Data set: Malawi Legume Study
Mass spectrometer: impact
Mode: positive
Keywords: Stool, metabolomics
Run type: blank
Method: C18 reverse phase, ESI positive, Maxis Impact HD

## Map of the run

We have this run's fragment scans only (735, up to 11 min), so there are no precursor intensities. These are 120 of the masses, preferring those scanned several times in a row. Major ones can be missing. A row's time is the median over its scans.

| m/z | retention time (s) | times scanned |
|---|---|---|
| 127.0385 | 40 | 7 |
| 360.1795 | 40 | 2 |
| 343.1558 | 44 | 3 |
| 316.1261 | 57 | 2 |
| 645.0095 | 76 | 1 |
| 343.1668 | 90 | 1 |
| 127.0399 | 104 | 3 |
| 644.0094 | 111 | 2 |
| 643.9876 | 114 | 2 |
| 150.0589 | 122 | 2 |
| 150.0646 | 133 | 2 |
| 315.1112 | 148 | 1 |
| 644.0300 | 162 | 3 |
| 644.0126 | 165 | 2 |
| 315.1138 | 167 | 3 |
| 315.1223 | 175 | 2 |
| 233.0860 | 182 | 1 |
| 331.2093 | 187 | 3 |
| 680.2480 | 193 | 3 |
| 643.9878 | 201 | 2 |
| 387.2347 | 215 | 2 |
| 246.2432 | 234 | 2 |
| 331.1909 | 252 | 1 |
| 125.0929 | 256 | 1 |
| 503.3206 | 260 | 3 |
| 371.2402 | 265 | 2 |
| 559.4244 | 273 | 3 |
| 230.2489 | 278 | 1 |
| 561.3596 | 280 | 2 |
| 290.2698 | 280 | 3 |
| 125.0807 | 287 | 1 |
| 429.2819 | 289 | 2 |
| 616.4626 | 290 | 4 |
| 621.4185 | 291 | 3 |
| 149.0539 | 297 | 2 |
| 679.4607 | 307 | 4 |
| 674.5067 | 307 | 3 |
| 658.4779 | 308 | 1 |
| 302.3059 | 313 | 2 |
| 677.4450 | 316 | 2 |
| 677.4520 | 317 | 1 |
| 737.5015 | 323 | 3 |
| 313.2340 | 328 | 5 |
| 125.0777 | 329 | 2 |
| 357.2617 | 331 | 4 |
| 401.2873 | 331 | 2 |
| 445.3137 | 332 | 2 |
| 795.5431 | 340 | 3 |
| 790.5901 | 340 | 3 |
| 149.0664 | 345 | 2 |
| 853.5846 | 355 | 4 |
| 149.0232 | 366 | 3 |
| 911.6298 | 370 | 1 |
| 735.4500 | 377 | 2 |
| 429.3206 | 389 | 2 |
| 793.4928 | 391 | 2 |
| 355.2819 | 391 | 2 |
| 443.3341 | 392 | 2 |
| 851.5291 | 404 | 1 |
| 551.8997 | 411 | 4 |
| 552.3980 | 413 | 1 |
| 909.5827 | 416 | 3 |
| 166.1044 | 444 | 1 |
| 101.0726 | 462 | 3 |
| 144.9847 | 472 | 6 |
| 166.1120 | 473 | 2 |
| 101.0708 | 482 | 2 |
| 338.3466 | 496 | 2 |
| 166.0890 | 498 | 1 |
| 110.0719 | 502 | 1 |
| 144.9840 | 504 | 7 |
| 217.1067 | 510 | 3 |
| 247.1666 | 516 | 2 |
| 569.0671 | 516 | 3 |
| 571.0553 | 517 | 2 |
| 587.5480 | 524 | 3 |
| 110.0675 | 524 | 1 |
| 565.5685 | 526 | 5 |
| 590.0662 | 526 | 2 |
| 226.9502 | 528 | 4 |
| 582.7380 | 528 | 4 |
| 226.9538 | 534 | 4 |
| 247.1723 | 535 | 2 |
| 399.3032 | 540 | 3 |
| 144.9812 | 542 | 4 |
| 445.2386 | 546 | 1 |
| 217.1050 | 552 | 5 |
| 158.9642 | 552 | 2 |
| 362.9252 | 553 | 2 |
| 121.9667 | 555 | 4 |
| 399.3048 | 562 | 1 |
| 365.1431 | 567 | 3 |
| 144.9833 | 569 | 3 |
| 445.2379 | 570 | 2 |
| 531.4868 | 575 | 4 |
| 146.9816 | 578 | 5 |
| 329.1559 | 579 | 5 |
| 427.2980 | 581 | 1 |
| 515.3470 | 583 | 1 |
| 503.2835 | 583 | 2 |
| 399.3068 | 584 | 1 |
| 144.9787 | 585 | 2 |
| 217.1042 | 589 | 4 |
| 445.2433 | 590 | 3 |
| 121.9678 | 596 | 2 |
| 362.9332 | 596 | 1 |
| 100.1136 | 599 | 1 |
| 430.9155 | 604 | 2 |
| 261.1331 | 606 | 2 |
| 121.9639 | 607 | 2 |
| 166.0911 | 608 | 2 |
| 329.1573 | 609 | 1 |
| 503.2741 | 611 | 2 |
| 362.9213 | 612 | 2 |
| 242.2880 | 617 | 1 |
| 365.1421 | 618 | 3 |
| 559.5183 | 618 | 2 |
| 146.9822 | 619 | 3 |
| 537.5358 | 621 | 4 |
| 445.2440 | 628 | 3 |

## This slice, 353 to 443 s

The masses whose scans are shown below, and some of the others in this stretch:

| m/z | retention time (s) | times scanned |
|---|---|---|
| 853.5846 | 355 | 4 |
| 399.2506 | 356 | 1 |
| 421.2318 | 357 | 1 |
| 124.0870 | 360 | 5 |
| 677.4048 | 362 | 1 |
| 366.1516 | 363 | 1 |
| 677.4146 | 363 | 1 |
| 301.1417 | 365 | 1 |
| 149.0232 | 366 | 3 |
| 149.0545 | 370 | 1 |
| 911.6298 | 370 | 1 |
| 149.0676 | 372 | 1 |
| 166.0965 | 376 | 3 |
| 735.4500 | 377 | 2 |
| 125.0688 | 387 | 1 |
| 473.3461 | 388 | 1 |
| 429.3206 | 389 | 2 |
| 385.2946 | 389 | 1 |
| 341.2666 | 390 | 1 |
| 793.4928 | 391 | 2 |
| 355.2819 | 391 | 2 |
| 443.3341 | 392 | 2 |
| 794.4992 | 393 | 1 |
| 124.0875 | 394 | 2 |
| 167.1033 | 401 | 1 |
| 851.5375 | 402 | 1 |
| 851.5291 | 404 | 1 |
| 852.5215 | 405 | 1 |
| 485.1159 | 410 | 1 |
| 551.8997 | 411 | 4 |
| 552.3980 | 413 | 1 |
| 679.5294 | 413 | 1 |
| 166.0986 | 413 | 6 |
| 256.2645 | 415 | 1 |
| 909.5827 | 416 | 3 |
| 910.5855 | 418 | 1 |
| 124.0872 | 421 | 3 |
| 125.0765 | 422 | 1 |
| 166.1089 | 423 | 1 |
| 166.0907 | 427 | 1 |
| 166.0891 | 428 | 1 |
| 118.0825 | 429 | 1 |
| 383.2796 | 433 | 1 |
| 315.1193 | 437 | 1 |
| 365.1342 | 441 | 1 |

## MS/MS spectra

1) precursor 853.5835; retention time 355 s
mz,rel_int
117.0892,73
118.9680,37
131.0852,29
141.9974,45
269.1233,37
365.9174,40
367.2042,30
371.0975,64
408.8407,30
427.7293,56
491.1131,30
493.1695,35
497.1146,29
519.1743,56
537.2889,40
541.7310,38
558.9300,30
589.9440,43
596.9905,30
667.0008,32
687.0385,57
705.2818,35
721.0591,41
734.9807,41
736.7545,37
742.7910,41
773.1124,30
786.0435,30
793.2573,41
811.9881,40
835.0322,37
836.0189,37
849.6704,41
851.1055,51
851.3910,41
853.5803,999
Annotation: Composition C42H86NaO15+; not identified further. This ion alone may not settle the call.

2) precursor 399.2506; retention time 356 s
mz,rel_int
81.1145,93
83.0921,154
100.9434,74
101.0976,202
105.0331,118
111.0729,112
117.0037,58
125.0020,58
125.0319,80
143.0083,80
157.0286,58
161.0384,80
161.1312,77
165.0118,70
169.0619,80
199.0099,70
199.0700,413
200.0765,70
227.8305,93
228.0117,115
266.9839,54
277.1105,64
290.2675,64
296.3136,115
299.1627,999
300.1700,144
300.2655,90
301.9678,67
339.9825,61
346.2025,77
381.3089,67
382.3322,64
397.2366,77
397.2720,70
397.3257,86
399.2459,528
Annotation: Unknown.

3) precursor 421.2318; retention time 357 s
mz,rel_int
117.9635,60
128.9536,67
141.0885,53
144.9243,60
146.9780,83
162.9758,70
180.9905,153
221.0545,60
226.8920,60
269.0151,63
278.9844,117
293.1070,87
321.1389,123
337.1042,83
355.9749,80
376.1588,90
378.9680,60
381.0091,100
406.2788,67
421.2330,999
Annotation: Composition C18H39NaO7P+; not identified further.

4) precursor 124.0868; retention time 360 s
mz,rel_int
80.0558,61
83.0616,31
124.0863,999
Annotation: Tentative composition C6H10N3+. This scan alone may not settle the call.

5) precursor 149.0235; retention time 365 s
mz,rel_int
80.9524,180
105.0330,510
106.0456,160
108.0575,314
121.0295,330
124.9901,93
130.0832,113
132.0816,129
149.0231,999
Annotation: Tentative composition C8H5O3+.

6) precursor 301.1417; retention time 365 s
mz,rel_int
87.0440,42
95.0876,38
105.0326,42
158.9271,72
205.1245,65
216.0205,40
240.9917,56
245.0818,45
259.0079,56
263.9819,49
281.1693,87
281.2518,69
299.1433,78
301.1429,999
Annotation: Tentative composition C16H22NaO4+. This scan alone may not settle the call.

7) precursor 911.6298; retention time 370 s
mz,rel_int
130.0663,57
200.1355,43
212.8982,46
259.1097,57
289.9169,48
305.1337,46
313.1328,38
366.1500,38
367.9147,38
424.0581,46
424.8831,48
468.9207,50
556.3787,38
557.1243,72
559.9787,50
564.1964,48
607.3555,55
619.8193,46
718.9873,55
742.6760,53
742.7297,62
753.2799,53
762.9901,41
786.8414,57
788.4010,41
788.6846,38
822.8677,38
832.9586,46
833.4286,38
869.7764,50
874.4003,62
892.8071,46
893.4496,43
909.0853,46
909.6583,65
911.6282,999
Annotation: Tentative composition C45H92NaO16+. This ion alone may not settle the call.

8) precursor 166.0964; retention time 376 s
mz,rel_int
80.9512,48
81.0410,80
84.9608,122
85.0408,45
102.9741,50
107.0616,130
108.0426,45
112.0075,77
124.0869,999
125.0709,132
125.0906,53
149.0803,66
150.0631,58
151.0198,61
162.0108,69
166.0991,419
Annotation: Tentative composition C8H12N3O+. This scan alone may not settle the call. Confidence 0.68.
Fragment ions:
- 85.0408 C3H5N2O+ loss of C5H7N
- 107.0616 C6H7N2+ loss of C2H5NO
- 124.0869 C6H10N3+ loss of C2H2O
- 125.0709 C6H9N2O+ loss of C2H3N
- 166.0991 C8H12N3O+ precursor
Possible structures for C8H11N3O [M+H]+ (probability):
- 0.05 N-(2,5-dimethylpyrimidin-4-yl)acetamide, CC(=O)Nc1nc(C)ncc1C (in silico)
- 0.04 N-(2,6-dimethylpyrimidin-4-yl)acetamide, CC(=O)Nc1cc(C)nc(C)n1 (in silico)
- 0.04 N-(4,6-dimethylpyrimidin-2-yl)acetamide, CC(=O)Nc1nc(C)cc(C)n1
- 0.87 something else

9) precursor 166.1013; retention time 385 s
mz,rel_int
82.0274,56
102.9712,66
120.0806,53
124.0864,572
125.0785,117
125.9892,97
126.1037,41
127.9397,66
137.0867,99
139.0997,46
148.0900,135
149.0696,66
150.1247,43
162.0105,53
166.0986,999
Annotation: Losses from the precursor: H2O to 148.0900.

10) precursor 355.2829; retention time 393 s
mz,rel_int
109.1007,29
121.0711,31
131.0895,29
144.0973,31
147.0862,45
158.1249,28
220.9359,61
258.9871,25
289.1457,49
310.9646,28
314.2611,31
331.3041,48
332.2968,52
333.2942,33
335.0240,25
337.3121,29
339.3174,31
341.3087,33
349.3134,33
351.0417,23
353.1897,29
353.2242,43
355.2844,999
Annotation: Tentative composition C21H39O4+. This scan alone may not settle the call.

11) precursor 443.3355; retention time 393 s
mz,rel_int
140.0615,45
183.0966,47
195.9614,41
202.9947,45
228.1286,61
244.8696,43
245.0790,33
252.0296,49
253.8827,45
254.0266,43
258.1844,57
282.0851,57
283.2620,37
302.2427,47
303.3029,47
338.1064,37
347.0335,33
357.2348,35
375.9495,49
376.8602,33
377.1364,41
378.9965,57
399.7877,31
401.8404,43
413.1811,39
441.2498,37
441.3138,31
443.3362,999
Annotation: Tentative composition C23H48NaO6+. This ion alone may not settle the call.

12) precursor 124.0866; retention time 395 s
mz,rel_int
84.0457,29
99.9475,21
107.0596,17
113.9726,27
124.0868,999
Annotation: Composition C6H10N3+; not identified further. This scan alone may not settle the call.

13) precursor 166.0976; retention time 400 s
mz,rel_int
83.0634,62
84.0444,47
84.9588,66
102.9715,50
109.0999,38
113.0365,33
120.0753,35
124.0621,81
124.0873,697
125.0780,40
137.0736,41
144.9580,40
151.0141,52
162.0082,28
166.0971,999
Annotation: Tentative composition C8H12N3O+. Confidence 0.55.
Fragment ions:
- 84.0444 C4H6NO+ loss of C4H6N2
- 124.0873 C6H10N3+ loss of C2H2O
- 166.0971 C8H12N3O+ precursor

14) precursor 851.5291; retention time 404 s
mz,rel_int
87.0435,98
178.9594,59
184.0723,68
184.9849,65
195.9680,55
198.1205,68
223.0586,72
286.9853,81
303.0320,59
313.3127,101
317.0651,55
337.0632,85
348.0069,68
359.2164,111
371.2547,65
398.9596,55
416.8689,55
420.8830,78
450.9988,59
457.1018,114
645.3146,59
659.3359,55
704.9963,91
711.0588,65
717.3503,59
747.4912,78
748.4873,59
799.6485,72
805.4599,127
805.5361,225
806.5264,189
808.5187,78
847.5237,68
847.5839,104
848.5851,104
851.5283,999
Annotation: Losses from the precursor: HNCO to 808.5187. Fragments with one fitting formula: 87.0435 C4H7O2+.

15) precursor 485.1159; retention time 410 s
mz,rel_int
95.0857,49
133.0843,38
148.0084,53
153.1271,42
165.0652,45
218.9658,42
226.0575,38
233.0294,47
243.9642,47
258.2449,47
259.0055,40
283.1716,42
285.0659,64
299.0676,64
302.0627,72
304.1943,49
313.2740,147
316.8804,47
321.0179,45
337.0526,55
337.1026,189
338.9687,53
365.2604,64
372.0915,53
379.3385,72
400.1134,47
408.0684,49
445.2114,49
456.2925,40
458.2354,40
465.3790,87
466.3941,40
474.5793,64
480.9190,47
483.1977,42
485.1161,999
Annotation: Tentative composition C23H21F3N2NaO3S+. This ion alone may not settle the call. Confidence 0.54.
Fragment ions:
- 95.0857 C7H11+
- 153.1271 C10H17O+
- 165.0652 C8H9N2O2+
- 233.0294 C10H5F3N2Na+
- 408.0684 C23H13F3NOS+
- 485.1161 C23H21F3N2NaO3S+ precursor

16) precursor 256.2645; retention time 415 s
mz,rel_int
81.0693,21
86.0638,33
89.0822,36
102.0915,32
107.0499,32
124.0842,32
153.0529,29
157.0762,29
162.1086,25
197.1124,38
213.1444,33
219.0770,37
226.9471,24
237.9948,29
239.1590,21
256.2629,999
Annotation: Tentative composition C16H34NO+. This scan alone may not settle the call.

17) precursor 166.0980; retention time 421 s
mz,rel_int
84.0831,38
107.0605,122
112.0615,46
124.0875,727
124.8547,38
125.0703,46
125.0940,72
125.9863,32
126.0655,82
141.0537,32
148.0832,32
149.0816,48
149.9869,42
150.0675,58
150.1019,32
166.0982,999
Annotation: Tentative composition C8H12N3O+. Confidence 0.52.
Fragment ions:
- 107.0605 C6H7N2+ loss of C2H5NO
- 124.0875 C6H10N3+ loss of C2H2O
- 125.0703 C6H9N2O+ loss of C2H3N
- 126.0655 C5H8N3O+ loss of C3H4
- 150.0675 C7H8N3O+ loss of CH4
- 166.0982 C8H12N3O+ precursor
Possible structures for C8H11N3O [M+H]+ (probability):
- 0.19 N-(4,6-dimethylpyrimidin-2-yl)acetamide, CC(=O)Nc1nc(C)cc(C)n1
- 0.81 something else

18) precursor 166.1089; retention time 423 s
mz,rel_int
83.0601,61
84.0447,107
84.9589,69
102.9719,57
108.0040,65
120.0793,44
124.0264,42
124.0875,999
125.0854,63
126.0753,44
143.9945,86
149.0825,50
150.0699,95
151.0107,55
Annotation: Tentative composition C7H12N5+. This spectrum alone may not be enough to confirm it. Confidence 0.67.
Fragment ions:
- 83.0601 C4H7N2+ loss of C3H5N3
- 124.0875 C6H10N3+ loss of CH2N2
- 149.0825 C7H9N4+ loss of NH3
Possible structures for C7H11N5 [M+H]+ (probability):
- 0.13 2-(4,6-dimethylpyrimidin-2-yl)guanidine, Cc1cc(C)nc(N=C(N)N)n1
- 0.05 2-(2,6-dimethylpyrimidin-4-yl)guanidine, Cc1cc(N=C(N)N)nc(C)n1
- 0.82 something else

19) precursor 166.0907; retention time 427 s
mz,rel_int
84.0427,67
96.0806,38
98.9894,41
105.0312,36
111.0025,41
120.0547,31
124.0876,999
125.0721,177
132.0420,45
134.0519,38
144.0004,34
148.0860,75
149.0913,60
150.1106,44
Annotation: No annotation.

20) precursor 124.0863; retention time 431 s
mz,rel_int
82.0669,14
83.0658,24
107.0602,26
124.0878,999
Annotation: Composition C6H10N3+; not identified further. This scan alone may not settle the call.

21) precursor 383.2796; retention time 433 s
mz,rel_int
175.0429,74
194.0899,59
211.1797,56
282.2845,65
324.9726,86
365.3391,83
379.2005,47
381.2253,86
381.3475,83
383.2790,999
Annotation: Tentative composition C22H39O5+. This scan alone may not settle the call.

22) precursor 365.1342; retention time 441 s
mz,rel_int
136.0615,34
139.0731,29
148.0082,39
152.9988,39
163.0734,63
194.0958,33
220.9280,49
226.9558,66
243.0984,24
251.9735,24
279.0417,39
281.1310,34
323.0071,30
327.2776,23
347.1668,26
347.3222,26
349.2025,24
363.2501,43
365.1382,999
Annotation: Composition C20H22NaO5+; not identified further. This ion alone may not settle the call.

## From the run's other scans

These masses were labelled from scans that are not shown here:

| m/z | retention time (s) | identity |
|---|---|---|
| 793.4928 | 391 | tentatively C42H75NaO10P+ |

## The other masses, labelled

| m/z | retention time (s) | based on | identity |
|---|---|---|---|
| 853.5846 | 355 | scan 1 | probably C42H86NaO15+ |
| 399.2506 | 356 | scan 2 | no label |
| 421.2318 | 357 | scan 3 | probably C18H39NaO7P+ |
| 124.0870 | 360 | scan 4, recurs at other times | tentatively C6H10N3+ (perhaps background, or a peak's tail) |
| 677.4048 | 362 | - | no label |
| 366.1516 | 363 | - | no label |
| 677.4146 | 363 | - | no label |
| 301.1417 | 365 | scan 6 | tentatively C16H22NaO4+ |
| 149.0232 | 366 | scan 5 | tentatively C8H5O3+ |
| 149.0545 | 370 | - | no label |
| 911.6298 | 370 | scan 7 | tentatively C45H92NaO16+ |
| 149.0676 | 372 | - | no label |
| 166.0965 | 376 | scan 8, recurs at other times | tentatively C8H12N3O+ (perhaps background, or a peak's tail) |
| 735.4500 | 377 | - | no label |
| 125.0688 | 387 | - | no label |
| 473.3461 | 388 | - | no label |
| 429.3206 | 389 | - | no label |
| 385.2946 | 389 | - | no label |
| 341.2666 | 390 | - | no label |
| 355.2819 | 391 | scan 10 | tentatively C21H39O4+ |
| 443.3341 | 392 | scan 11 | tentatively C23H48NaO6+ |
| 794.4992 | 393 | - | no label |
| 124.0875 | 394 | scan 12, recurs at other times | probably C6H10N3+ (perhaps background, or a peak's tail) |
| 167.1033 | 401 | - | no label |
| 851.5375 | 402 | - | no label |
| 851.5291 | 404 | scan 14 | no label |
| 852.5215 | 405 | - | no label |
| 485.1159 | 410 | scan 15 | tentatively C23H21F3N2NaO3S+ |
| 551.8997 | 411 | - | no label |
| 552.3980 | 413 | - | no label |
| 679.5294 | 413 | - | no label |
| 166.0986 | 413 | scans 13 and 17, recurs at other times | tentatively C8H12N3O+ (perhaps background, or a peak's tail) |
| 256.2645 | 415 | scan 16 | tentatively C16H34NO+ |
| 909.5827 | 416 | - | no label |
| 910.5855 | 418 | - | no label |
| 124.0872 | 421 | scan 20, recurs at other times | probably C6H10N3+ (perhaps background, or a peak's tail) |
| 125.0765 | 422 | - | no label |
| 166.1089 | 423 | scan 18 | tentatively C7H12N5+ |
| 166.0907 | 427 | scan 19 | no label |
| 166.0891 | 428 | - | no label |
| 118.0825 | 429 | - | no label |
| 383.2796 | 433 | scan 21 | tentatively C22H39O5+ |
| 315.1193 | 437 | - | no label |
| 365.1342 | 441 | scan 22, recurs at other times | probably C20H22NaO5+ (perhaps background, or a peak's tail) |